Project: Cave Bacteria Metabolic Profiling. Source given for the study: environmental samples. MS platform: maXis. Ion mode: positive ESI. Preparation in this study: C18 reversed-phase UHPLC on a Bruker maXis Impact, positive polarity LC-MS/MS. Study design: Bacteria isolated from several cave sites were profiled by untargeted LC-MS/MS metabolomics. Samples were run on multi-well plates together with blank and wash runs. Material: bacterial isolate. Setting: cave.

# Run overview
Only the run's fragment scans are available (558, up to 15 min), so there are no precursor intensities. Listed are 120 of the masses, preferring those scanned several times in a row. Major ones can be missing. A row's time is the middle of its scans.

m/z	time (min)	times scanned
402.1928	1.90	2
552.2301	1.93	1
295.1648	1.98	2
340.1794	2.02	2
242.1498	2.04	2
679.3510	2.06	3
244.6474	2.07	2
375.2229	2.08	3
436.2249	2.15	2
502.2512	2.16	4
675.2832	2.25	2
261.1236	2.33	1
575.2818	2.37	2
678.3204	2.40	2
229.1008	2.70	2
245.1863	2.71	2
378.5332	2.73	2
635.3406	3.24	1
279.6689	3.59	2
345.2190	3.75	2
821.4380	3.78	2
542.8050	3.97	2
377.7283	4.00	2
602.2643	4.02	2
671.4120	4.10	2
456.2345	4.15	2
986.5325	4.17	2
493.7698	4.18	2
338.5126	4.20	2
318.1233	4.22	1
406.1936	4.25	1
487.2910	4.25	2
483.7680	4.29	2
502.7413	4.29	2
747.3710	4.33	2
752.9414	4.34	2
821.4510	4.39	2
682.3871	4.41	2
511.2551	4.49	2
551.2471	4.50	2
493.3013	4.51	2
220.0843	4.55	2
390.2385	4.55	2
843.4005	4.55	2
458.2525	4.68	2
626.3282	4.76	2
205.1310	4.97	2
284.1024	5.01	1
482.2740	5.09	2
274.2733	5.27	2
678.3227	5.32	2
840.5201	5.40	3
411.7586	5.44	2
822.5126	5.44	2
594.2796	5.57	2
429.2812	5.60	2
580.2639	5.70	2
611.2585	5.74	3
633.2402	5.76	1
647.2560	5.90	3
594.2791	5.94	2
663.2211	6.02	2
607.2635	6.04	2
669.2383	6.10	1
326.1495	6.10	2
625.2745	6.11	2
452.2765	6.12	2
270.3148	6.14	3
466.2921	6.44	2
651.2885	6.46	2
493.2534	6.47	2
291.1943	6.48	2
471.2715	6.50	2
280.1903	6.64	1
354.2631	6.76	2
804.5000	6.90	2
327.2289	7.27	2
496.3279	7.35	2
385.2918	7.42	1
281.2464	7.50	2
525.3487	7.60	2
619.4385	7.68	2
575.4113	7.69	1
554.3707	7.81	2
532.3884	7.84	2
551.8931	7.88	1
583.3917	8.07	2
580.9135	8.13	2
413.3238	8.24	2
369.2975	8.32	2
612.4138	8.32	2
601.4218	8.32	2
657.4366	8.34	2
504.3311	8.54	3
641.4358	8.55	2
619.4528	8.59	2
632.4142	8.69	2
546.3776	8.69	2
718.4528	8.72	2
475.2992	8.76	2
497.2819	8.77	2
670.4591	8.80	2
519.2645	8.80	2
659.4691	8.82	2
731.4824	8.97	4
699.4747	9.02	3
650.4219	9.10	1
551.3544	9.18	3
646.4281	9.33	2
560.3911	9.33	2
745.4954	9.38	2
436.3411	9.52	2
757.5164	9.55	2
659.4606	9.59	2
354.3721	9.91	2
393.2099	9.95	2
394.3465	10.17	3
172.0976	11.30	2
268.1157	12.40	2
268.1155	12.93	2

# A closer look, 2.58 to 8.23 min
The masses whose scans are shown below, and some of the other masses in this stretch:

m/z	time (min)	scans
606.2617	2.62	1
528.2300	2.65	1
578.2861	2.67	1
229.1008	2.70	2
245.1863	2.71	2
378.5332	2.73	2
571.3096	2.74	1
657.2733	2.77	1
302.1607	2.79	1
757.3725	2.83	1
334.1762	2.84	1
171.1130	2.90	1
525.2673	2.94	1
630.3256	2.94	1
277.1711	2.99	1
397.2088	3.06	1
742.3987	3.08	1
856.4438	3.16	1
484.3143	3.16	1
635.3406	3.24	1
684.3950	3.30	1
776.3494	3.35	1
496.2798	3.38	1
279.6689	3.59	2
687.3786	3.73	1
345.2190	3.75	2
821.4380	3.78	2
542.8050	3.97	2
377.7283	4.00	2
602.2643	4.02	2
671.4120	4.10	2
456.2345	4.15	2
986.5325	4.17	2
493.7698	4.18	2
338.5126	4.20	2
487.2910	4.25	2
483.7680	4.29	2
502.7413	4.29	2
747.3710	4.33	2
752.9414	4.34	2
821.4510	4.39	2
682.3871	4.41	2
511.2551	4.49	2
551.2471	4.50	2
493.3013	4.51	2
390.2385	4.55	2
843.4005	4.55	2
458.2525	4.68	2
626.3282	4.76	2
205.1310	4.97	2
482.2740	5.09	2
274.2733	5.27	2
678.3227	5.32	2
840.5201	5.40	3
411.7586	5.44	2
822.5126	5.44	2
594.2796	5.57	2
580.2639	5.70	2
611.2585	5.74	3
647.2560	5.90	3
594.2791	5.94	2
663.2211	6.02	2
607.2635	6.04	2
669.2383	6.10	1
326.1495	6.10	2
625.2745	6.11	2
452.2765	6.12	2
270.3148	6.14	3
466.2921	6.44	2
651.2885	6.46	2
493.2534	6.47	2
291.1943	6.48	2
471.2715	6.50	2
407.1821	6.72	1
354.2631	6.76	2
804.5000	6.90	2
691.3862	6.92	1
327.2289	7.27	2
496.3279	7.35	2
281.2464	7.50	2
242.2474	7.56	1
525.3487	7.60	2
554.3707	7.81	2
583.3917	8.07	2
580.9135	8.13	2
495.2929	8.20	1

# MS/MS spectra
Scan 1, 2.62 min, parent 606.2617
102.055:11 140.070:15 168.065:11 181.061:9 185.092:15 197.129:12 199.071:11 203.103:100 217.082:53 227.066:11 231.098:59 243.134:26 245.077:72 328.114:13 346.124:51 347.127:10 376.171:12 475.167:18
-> Likely formula C24H39N5O13 ([M+H]+, ion C24H40N5O13+). Class: Carboxylic acids and derivatives.
Possible structures for C24H39N5O13 [M+H]+ (probability): CCC(C)C(NC(=O)C(CCC(=O)O)NC(=O)C(CC(=O)O)NC(=O)C(CCC(=O)O)NC(=O)C(N)C(C)O)C(=O)O (in silico) 0.06 | CC(C)CC(NC(=O)C(CCC(=O)O)NC(=O)C(CC(=O)O)NC(=O)C(CCC(=O)O)NC(=O)C(N)C(C)O)C(=O)O (in silico) 0.04 | other 0.90
Peaks: 102.055 C4H8NO2+ | 140.070 C7H10NO2+ | 168.065 C8H10NO3+ | 181.061 C8H9N2O3+ | 185.092 C8H13N2O3+ | 197.129 C10H17N2O2+ | 199.071 C8H11N2O4+ | 203.103 C8H15N2O4+ | 217.082 C8H13N2O5+ | 227.066 C9H11N2O5+ | 231.098 C9H15N2O5+ | 243.134 C11H19N2O4+ | 245.077 C9H13N2O6+

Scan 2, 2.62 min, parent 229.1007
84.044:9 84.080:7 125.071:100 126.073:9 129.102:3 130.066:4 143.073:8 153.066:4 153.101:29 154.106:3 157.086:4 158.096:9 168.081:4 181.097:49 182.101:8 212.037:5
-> Likely formula C10H16N2O2S ([M+H]+, ion C10H17N2O2S+). A better scan would help confirm this.
Possible structures for C10H16N2O2S [M+H]+ (probability): cyclo(methionylpropyl), CSCCC1NC(=O)C2CCCN2C1=O 0.37 | other 0.63
Peaks: 84.044 C4H6NO+ (C6H11NOS lost) | 84.080 C5H10N+ (C5H7NO2S lost) | 125.071 C6H9N2O+ (C4H8OS lost) | 130.066 C9H8N+ | 153.066 C7H9N2O2+ (C3H8S lost) | 153.101 C8H13N2O+ (C2H4OS lost) | 181.097 C9H13N2O2+ (CH4S lost)

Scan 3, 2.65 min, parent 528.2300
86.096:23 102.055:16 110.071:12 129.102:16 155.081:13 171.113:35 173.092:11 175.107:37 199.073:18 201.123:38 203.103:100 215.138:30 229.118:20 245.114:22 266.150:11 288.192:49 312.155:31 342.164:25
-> Tentative composition C22H34N5O10+. A better scan would help confirm this.
Peaks: 86.096 C5H12N+ | 102.055 C4H8NO2+ | 110.071 C5H8N3+ | 129.102 C6H13N2O+ | 155.081 C7H11N2O2+ | 171.113 C8H15N2O2+ | 173.092 C7H13N2O3+ | 175.107 C7H15N2O3+ | 199.073 C8H11N2O4+ | 201.123 C9H17N2O3+ | 203.103 C8H15N2O4+ | 215.138 C10H19N2O3+ | 229.118 C10H17N2O4+ | 245.114 C10H17N2O5+ | 266.150 C13H20N3O3+ | 288.192 C13H26N3O4+ | 312.155 C14H22N3O5+

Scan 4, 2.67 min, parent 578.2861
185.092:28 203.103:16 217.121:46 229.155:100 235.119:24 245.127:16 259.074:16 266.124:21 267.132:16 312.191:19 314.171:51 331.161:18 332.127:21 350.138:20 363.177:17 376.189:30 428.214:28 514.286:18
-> Tentative composition C24H44N5O9S+. A better scan would help confirm this.
Peaks: 185.092 C8H13N2O3+ | 203.103 C8H15N2O4+ | 229.155 C11H21N2O3+

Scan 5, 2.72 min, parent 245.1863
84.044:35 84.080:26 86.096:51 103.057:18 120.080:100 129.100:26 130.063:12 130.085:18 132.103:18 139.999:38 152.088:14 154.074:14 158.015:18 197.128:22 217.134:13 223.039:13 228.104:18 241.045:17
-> Likely formula C12H24N2O3 ([M+H]+, ion C12H25N2O3+). Class: Carboxylic acids and derivatives. A better scan would help confirm this.
Possible structures for C12H24N2O3 [M+H]+ (probability): Leucylleucine, CC(C)CC(N)C(=O)NC(CC(C)C)C(=O)O 0.15 | H-Leu-Ile-OH, CCC(C)C(NC(=O)C(N)CC(C)C)C(=O)O 0.03 | other 0.82
Peaks: 84.044 C4H6NO+ (C8H19NO2 lost) | 84.080 C5H10N+ (C7H15NO3 lost) | 86.096 C5H12N+ (C7H13NO3 lost) | 120.080 C8H10N+ | 130.085 C6H12NO2+ (C6H13NO lost) | 132.103 C6H14NO2+ (C6H11NO lost) | 197.128 C10H17N2O2+

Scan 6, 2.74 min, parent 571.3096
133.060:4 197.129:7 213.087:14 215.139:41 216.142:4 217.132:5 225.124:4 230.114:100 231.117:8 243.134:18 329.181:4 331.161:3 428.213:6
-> Likely formula C25H42N6O9 ([M+H]+, ion C25H43N6O9+). Class: Polypeptides.
Possible structures for C25H42N6O9 [M+H]+ (probability): CCC(C)C(NC(=O)C(N)CCC(=O)O)C(=O)NC(C(=O)N1CCCC1C(=O)NC(CC(N)=O)C(=O)O)C(C)C 0.49 | other 0.51
Peaks: 133.060 C4H9N2O3+ | 197.129 C10H17N2O2+ | 215.139 C10H19N2O3+ | 217.132 C13H17N2O+ | 230.114 C9H16N3O4+ | 428.213 C18H30N5O7+ (C7H13NO2 lost)

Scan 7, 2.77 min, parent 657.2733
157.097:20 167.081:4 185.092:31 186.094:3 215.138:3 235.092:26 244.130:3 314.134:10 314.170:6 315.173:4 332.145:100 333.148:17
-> The ion is C27H41N6O13+. Class: Peptidomimetics.
Peaks: 157.097 C7H13N2O2+ | 185.092 C8H13N2O3+

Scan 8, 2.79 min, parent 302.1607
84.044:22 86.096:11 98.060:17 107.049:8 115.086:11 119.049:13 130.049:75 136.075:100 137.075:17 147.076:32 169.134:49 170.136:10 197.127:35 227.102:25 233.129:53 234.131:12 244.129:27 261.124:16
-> Small ions: 115.086 C5H11N2O+, 86.096 C5H12N+. Formula candidates: C15H20N5O2+, score 0.13.

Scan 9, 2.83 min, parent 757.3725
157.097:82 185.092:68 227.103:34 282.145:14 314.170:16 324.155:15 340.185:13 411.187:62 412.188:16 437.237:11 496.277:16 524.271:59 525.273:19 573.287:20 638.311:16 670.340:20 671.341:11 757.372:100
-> Likely formula C32H52N8O13 ([M+H]+, ion C32H53N8O13+). Class: Polypeptides.
Peaks: 157.097 C7H13N2O2+ | 185.092 C8H13N2O3+ | 670.340 C29H48N7O11+ (C3H5NO2 lost) | 671.341 C28H47N8O11+ (C4H6O2 lost) | 757.372 precursor

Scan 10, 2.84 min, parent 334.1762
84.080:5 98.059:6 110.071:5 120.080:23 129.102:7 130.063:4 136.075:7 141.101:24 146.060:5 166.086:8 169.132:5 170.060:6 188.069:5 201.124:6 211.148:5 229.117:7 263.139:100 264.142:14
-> [M+H]+ of C17H23N3O4; a weak lead is Ala-Pro-Phe, CC(N)C(=O)N1CCCC1C(=O)NC(Cc1ccccc1)C(=O)O or something close to it.
Peaks: 84.080 C5H10N+ | 98.059 C5H8NO+ | 110.071 C5H8N3+ | 120.080 C8H10N+ | 129.102 C6H13N2O+ | 136.075 C8H10NO+ (C9H14N2O3 lost) | 141.101 C7H13N2O+ (C10H11NO3 lost) | 146.060 C9H8NO+ (C8H16N2O3 lost) | 166.086 C9H12NO2+ (C8H12N2O2 lost) | 169.132 C9H17N2O+ (C8H7NO3 lost) | 170.060 C11H8NO+ (C6H16N2O3 lost) | 201.124 C9H17N2O3+ (C8H7NO lost) | 211.148 C16H19+ (CH5N3O4 lost) | 229.117 C10H17N2O4+ (C7H7N lost) | 263.139 C14H19N2O3+ (C3H5NO lost)

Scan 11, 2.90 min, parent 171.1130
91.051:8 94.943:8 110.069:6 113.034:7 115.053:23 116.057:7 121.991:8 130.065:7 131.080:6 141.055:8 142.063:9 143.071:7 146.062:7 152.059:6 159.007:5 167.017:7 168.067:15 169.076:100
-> Tentative composition C8H15N2O2+. Some main peaks are unassigned, so the spectrum may be mixed.

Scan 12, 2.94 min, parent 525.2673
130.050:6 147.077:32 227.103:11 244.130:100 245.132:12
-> The ion is C23H37N6O8+. Class: Polypeptides.
Peaks: 130.050 C5H8NO3+ | 147.077 C5H11N2O3+ | 244.130 C10H18N3O4+

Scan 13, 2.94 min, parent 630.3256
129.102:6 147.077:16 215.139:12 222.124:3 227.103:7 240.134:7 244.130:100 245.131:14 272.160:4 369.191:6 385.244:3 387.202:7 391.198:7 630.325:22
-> Likely formula C30H43N7O8 ([M+H]+, ion C30H44N7O8+). Class: Polypeptides.
Possible structures for C30H43N7O8 [M+H]+ (probability): NCCCCC(NC(=O)C1CCC(=O)N1)C(=O)NC(Cc1ccccc1)C(=O)N1CCCC1C(=O)NC(CCC(N)=O)C(=O)O (in silico) 0.23 | other 0.77
Peaks: 129.102 C6H13N2O+ | 147.077 C5H11N2O3+ | 215.139 C10H19N2O3+ | 240.134 C11H18N3O3+ | 630.325 precursor

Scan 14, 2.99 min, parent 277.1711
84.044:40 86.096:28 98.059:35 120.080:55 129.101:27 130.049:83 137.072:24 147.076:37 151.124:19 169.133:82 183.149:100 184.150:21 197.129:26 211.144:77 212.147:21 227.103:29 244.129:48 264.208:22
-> Small ions: 151.124 C9H15N2+, 86.096 C5H12N+.

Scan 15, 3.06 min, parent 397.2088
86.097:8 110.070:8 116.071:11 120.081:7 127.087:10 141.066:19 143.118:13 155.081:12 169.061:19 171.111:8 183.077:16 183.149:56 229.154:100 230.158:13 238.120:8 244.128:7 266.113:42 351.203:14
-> Likely formula C18H28N4O6 ([M+H]+, ion C18H29N4O6+). Class: Polypeptides.
Possible structures for C18H28N4O6 [M+H]+ (probability): CCC(C)C(NC(=O)C1CCCN1C(=O)CNC(=O)C1CCC(=O)N1)C(=O)O (in silico) 0.12 | CC(C)CC(NC(=O)C1CCCN1C(=O)CNC(=O)C1CCC(=O)N1)C(=O)O (in silico) 0.06 | other 0.82
Peaks: 86.097 C5H12N+ | 110.070 C5H8N3+ | 116.071 C5H10NO2+ | 120.081 C8H10N+ | 127.087 C6H11N2O+ | 141.066 C6H9N2O2+ | 143.118 C7H15N2O+ | 155.081 C7H11N2O2+ | 169.061 C7H9N2O3+ | 171.111 C8H15N2O2+ | 183.077 C8H11N2O3+ | 183.149 C10H19N2O+ | 229.154 C11H21N2O3+ (C7H8N2O3 lost) | 238.120 C11H16N3O3+ (C7H13NO3 lost) | 244.128 C10H18N3O4+ (C8H11NO2 lost) | 266.113 C12H16N3O4+ (C6H13NO2 lost) | 351.203 C17H27N4O4+ (CH2O2 lost)

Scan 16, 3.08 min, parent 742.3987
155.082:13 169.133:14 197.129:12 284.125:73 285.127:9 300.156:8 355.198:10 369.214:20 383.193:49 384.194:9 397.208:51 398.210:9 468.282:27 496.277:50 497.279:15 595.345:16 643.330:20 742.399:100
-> [M+H]+ of C33H55N7O12; a weak lead is CCC(C)C(NC(=O)C(CCC(=O)O)NC(=O)CNC(=O)C1CCCN1C(=O)C(N)C(C)C)C(=O)NC(C(=O)NC(CCC(=O)O)C(=O)O)C(C)C or something close to it.
Peaks: 155.082 C7H11N2O2+ | 169.133 C9H17N2O+ | 197.129 C10H17N2O2+ | 643.330 C28H47N6O11+ (C5H9NO lost) | 742.399 precursor

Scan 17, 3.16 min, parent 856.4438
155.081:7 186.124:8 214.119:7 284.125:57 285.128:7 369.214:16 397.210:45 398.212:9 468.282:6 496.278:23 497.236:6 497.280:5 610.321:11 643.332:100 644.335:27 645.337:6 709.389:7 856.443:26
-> Likely formula C37H61N9O14 ([M+H]+, ion C37H62N9O14+). Class: Carboxylic acids and derivatives.
Possible structures for C37H61N9O14 [M+H]+ (probability): CCC(C)C(NC(=O)C(CCC(=O)O)NC(=O)CNC(=O)C1CCCN1C(=O)C(NC(=O)C(N)CC(N)=O)C(C)C)C(=O)NC(C(=O)NC(CCC(=O)O)C(=O)O)C(C)C (in silico) 0.07 | CC(C)CC(NC(=O)C(CCC(=O)O)NC(=O)CNC(=O)C1CCCN1C(=O)C(NC(=O)C(N)CC(N)=O)C(C)C)C(=O)NC(C(=O)NC(CCC(=O)O)C(=O)O)C(C)C (in silico) 0.04 | other 0.89
Peaks: 155.081 C7H11N2O2+ | 186.124 C8H16N3O2+ | 214.119 C9H16N3O3+ | 856.443 precursor

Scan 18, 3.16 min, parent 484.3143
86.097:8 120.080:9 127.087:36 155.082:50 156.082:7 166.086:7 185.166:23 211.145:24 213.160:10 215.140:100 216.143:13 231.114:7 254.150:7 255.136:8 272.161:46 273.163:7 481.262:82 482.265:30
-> Likely formula C23H41N5O6 ([M+H]+, ion C23H42N5O6+).
Peaks: 86.097 C5H12N+ | 120.080 C8H10N+ | 127.087 C6H11N2O+ | 155.082 C7H11N2O2+ | 166.086 C9H12NO2+ | 185.166 C10H21N2O+ | 211.145 C11H19N2O2+ | 213.160 C11H21N2O2+ | 215.140 C10H19N2O3+ | 231.114 C13H15N2O2+ | 254.150 C12H20N3O3+ | 272.161 C12H22N3O4+

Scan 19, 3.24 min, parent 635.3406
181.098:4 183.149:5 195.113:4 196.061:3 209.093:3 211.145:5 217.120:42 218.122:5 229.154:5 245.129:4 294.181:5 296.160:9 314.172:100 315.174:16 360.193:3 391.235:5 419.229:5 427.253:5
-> Likely formula C30H46N6O9 ([M+H]+, ion C30H47N6O9+).
Possible structures for C30H46N6O9 [M+H]+ (probability): CC(C)CC(NC(=O)C1CCCN1C(=O)C1CCC(=O)N1)C(=O)N1CCCC1C(=O)N1CCCC1C(=O)NC(C(=O)O)C(C)O (in silico) 0.13 | CCC(C)C(NC(=O)C1CCCN1C(=O)C1CCC(=O)N1)C(=O)N1CCCC1C(=O)N1CCCC1C(=O)NC(C(=O)O)C(C)O (in silico) 0.03 | other 0.84
Peaks: 183.149 C10H19N2O+ | 195.113 C10H15N2O2+ | 211.145 C11H19N2O2+ | 229.154 C11H21N2O3+ | 245.129 C14H17N2O2+ | 294.181 C15H24N3O3+

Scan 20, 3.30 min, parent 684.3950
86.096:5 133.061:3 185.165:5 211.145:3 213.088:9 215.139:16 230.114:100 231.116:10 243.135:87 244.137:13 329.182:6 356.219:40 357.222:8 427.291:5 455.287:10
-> Likely formula C31H53N7O10 ([M+H]+, ion C31H54N7O10+).
Peaks: 86.096 C5H12N+ | 185.165 C10H21N2O+ | 215.139 C10H19N2O3+

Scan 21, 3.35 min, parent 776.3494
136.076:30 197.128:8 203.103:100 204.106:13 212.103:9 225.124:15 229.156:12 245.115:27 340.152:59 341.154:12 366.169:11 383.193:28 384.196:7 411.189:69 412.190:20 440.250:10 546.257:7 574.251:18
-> Likely formula C35H49N7O13 ([M+H]+, ion C35H50N7O13+). Class: Polypeptides.
Possible structures for C35H49N7O13 [M+H]+ (probability): CC(C)CC(NC(=O)C1CCC(=O)N1)C(=O)NC(CC(=O)O)C(=O)NC(C)C(=O)NC(Cc1ccc(O)cc1)C(=O)N1CCCC1C(=O)NC(CO)C(=O)O (in silico) 0.10 | other 0.90
Peaks: 136.076 C8H10NO+ | 197.128 C10H17N2O2+ | 212.103 C9H14N3O3+ | 225.124 C11H17N2O3+ | 229.156 C11H21N2O3+

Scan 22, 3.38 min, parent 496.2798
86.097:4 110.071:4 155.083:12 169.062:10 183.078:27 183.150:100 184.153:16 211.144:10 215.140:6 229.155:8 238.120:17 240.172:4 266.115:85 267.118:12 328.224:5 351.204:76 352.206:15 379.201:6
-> Likely formula C23H37N5O7 ([M+H]+, ion C23H38N5O7+). Class: Polypeptides.
Possible structures for C23H37N5O7 [M+H]+ (probability): CCC(C)C(NC(=O)C1CCCN1C(=O)CNC(=O)C1CCC(=O)N1)C(=O)NC(C(=O)O)C(C)C (in silico) 0.15 | CC(C)CC(NC(=O)C1CCCN1C(=O)CNC(=O)C1CCC(=O)N1)C(=O)NC(C(=O)O)C(C)C (in silico) 0.04 | other 0.81
Peaks: 86.097 C5H12N+ | 155.083 C7H11N2O2+ | 169.062 C7H9N2O3+ | 183.078 C8H11N2O3+ | 183.150 C10H19N2O+ | 211.144 C11H19N2O2+ | 215.140 C10H19N2O3+ | 229.155 C11H21N2O3+

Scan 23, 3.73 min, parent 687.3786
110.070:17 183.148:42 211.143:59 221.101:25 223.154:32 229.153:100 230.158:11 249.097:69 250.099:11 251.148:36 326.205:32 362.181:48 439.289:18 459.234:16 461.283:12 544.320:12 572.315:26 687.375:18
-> Likely formula C33H50N8O8 ([M+H]+, ion C33H51N8O8+). Class: Polypeptides.
Peaks: 110.070 C5H8N3+ | 544.320 C27H42N7O5+ (C6H9NO3 lost)

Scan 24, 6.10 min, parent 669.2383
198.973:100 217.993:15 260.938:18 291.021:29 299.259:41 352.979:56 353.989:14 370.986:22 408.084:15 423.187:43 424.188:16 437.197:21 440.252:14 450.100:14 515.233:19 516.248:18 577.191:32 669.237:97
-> Formula candidates: C29H42NaO16+, score 0.15.

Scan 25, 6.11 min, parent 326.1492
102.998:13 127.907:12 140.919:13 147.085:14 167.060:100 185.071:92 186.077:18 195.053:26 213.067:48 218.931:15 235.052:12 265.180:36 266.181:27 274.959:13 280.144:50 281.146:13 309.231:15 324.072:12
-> Likely formula C18H19N3O3 ([M+H]+, ion C18H20N3O3+). Some main peaks are unassigned, so the spectrum may be mixed.

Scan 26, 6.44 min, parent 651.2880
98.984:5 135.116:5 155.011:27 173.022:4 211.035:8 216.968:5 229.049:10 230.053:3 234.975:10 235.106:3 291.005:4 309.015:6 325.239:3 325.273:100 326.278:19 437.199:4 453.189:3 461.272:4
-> Tentative composition C26H53O14P2+.
Possible structures for C26H52O14P2 [M+H]+ (probability): CCCCCCCC=CCCCCCCCC(=O)OCC(O)COP(=O)(O)OCC(O)COP(=O)(O)OCC(O)CO (in silico) 0.15 | other 0.85
Peaks: 98.984 H4O4P+ | 135.116 C10H15+ | 155.011 C3H8O5P+ | 211.035 C6H12O6P+ | 234.975 C3H9O8P2+ | 325.273 C20H37O3+

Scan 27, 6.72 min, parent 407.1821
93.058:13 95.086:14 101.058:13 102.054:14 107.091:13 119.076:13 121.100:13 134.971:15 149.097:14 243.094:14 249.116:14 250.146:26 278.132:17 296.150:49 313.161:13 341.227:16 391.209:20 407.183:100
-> Small ions: 102.054 C4H8NO2+, 95.086 C7H11+.

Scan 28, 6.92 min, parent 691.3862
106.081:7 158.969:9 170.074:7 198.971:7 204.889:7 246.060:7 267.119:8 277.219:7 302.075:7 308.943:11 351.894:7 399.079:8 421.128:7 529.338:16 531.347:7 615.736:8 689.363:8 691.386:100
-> Tentative composition C32H60NaO14+. Another ion of the same compound would help confirm this.

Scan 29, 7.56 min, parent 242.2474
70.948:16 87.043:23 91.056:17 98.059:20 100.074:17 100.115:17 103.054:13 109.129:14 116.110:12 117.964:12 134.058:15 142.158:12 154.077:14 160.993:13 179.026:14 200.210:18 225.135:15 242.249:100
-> Tentative composition C15H32NO+. A better scan would help confirm this. Some main peaks are unassigned, so the spectrum may be mixed.

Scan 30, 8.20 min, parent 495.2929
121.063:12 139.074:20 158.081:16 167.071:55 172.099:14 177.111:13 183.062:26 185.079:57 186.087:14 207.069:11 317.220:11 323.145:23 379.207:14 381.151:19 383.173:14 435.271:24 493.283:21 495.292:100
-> Precursor loses C2H4O2 to 435.271.

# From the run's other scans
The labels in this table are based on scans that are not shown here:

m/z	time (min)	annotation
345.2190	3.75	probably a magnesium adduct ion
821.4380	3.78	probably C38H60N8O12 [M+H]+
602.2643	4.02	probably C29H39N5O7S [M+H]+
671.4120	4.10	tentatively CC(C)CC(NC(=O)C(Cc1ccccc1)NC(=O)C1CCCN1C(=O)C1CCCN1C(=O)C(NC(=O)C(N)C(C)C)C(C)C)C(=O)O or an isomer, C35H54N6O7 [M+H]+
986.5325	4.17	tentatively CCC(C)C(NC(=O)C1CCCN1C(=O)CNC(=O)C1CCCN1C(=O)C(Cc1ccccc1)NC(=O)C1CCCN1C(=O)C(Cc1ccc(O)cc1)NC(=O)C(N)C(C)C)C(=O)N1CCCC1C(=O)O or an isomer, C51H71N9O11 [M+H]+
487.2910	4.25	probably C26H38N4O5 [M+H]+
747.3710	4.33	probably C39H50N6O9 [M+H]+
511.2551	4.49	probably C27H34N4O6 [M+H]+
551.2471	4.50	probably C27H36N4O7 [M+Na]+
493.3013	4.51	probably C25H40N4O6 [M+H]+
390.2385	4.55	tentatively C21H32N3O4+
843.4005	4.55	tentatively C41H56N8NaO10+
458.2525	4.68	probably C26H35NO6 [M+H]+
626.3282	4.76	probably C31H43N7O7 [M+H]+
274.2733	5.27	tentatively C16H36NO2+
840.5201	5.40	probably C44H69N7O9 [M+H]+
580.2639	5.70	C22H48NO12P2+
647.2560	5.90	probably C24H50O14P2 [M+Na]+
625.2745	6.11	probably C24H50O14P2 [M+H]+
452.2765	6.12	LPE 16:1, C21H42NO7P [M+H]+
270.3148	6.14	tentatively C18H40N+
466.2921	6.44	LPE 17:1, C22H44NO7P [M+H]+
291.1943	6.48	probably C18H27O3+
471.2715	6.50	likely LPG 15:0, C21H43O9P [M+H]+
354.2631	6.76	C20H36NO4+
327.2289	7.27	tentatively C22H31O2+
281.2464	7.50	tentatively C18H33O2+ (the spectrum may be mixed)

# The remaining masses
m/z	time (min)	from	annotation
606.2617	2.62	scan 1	probably C24H39N5O13 [M+H]+
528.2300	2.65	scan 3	tentatively C22H34N5O10+
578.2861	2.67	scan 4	tentatively C24H44N5O9S+
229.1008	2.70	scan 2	probably C10H16N2O2S [M+H]+
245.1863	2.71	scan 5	probably C12H24N2O3 [M+H]+
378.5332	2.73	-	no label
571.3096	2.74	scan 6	probably C25H42N6O9 [M+H]+
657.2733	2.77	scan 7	C27H41N6O13+
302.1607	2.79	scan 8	no label
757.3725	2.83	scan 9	probably C32H52N8O13 [M+H]+
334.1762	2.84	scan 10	tentatively Ala-Pro-Phe or an isomer, C17H23N3O4 [M+H]+
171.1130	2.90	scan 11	tentatively C8H15N2O2+ (the spectrum may be mixed)
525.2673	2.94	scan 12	C23H37N6O8+
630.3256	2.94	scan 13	probably C30H43N7O8 [M+H]+
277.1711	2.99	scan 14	no label
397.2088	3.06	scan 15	probably C18H28N4O6 [M+H]+
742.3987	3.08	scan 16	tentatively CCC(C)C(NC(=O)C(CCC(=O)O)NC(=O)CNC(=O)C1CCCN1C(=O)C(N)C(C)C)C(=O)NC(C(=O)NC(CCC(=O)O)C(=O)O)C(C)C or an isomer, C33H55N7O12 [M+H]+
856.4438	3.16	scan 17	probably C37H61N9O14 [M+H]+
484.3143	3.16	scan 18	probably C23H41N5O6 [M+H]+
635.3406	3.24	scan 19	probably C30H46N6O9 [M+H]+
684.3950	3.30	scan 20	probably C31H53N7O10 [M+H]+
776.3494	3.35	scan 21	probably C35H49N7O13 [M+H]+
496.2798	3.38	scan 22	probably C23H37N5O7 [M+H]+
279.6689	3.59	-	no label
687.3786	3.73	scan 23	probably C33H50N8O8 [M+H]+
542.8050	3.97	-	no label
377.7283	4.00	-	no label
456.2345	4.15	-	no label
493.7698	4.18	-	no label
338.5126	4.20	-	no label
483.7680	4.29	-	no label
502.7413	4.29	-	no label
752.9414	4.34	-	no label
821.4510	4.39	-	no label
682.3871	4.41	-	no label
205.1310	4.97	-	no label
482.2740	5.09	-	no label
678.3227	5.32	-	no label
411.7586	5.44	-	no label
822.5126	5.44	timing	probably [M+H-H2O]+ of the molecule that gives 840.5201 (C44H69N7O9)
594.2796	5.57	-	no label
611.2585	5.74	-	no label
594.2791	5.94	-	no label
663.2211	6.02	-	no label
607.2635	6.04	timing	probably [M+H-H2O]+ of the molecule that gives 625.2745 (C24H50O14P2)
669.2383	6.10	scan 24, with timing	probably [M+2Na-H]+ of the molecule that gives 625.2745 (C24H50O14P2)
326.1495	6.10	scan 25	probably C18H19N3O3 [M+H]+ (the spectrum may be mixed)
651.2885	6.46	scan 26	tentatively C26H53O14P2+
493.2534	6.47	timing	probably [M+Na]+ of the molecule that gives 471.2715 (likely LPG 15:0)
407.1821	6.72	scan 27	no label
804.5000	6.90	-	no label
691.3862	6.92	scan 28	tentatively C32H60NaO14+
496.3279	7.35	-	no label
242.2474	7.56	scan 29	tentatively C15H32NO+ (the spectrum may be mixed)
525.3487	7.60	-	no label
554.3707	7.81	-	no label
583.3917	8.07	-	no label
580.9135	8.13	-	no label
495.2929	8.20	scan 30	no label

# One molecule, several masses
- At 5.40 min, 2 masses probably come from one molecule, C44H69N7O9: 840.5201 [M+H]+ and 822.5126 [M+H-H2O]+.
- At 6.11 min, 3 masses probably come from one molecule, C24H50O14P2: 625.2745 [M+H]+, 607.2635 [M+H-H2O]+ and 669.2383 [M+2Na-H]+.
- At 6.50 min, 2 masses probably come from one molecule, likely LPG 15:0 (C21H43O9P): 471.2715 [M+H]+ and 493.2534 [M+Na]+.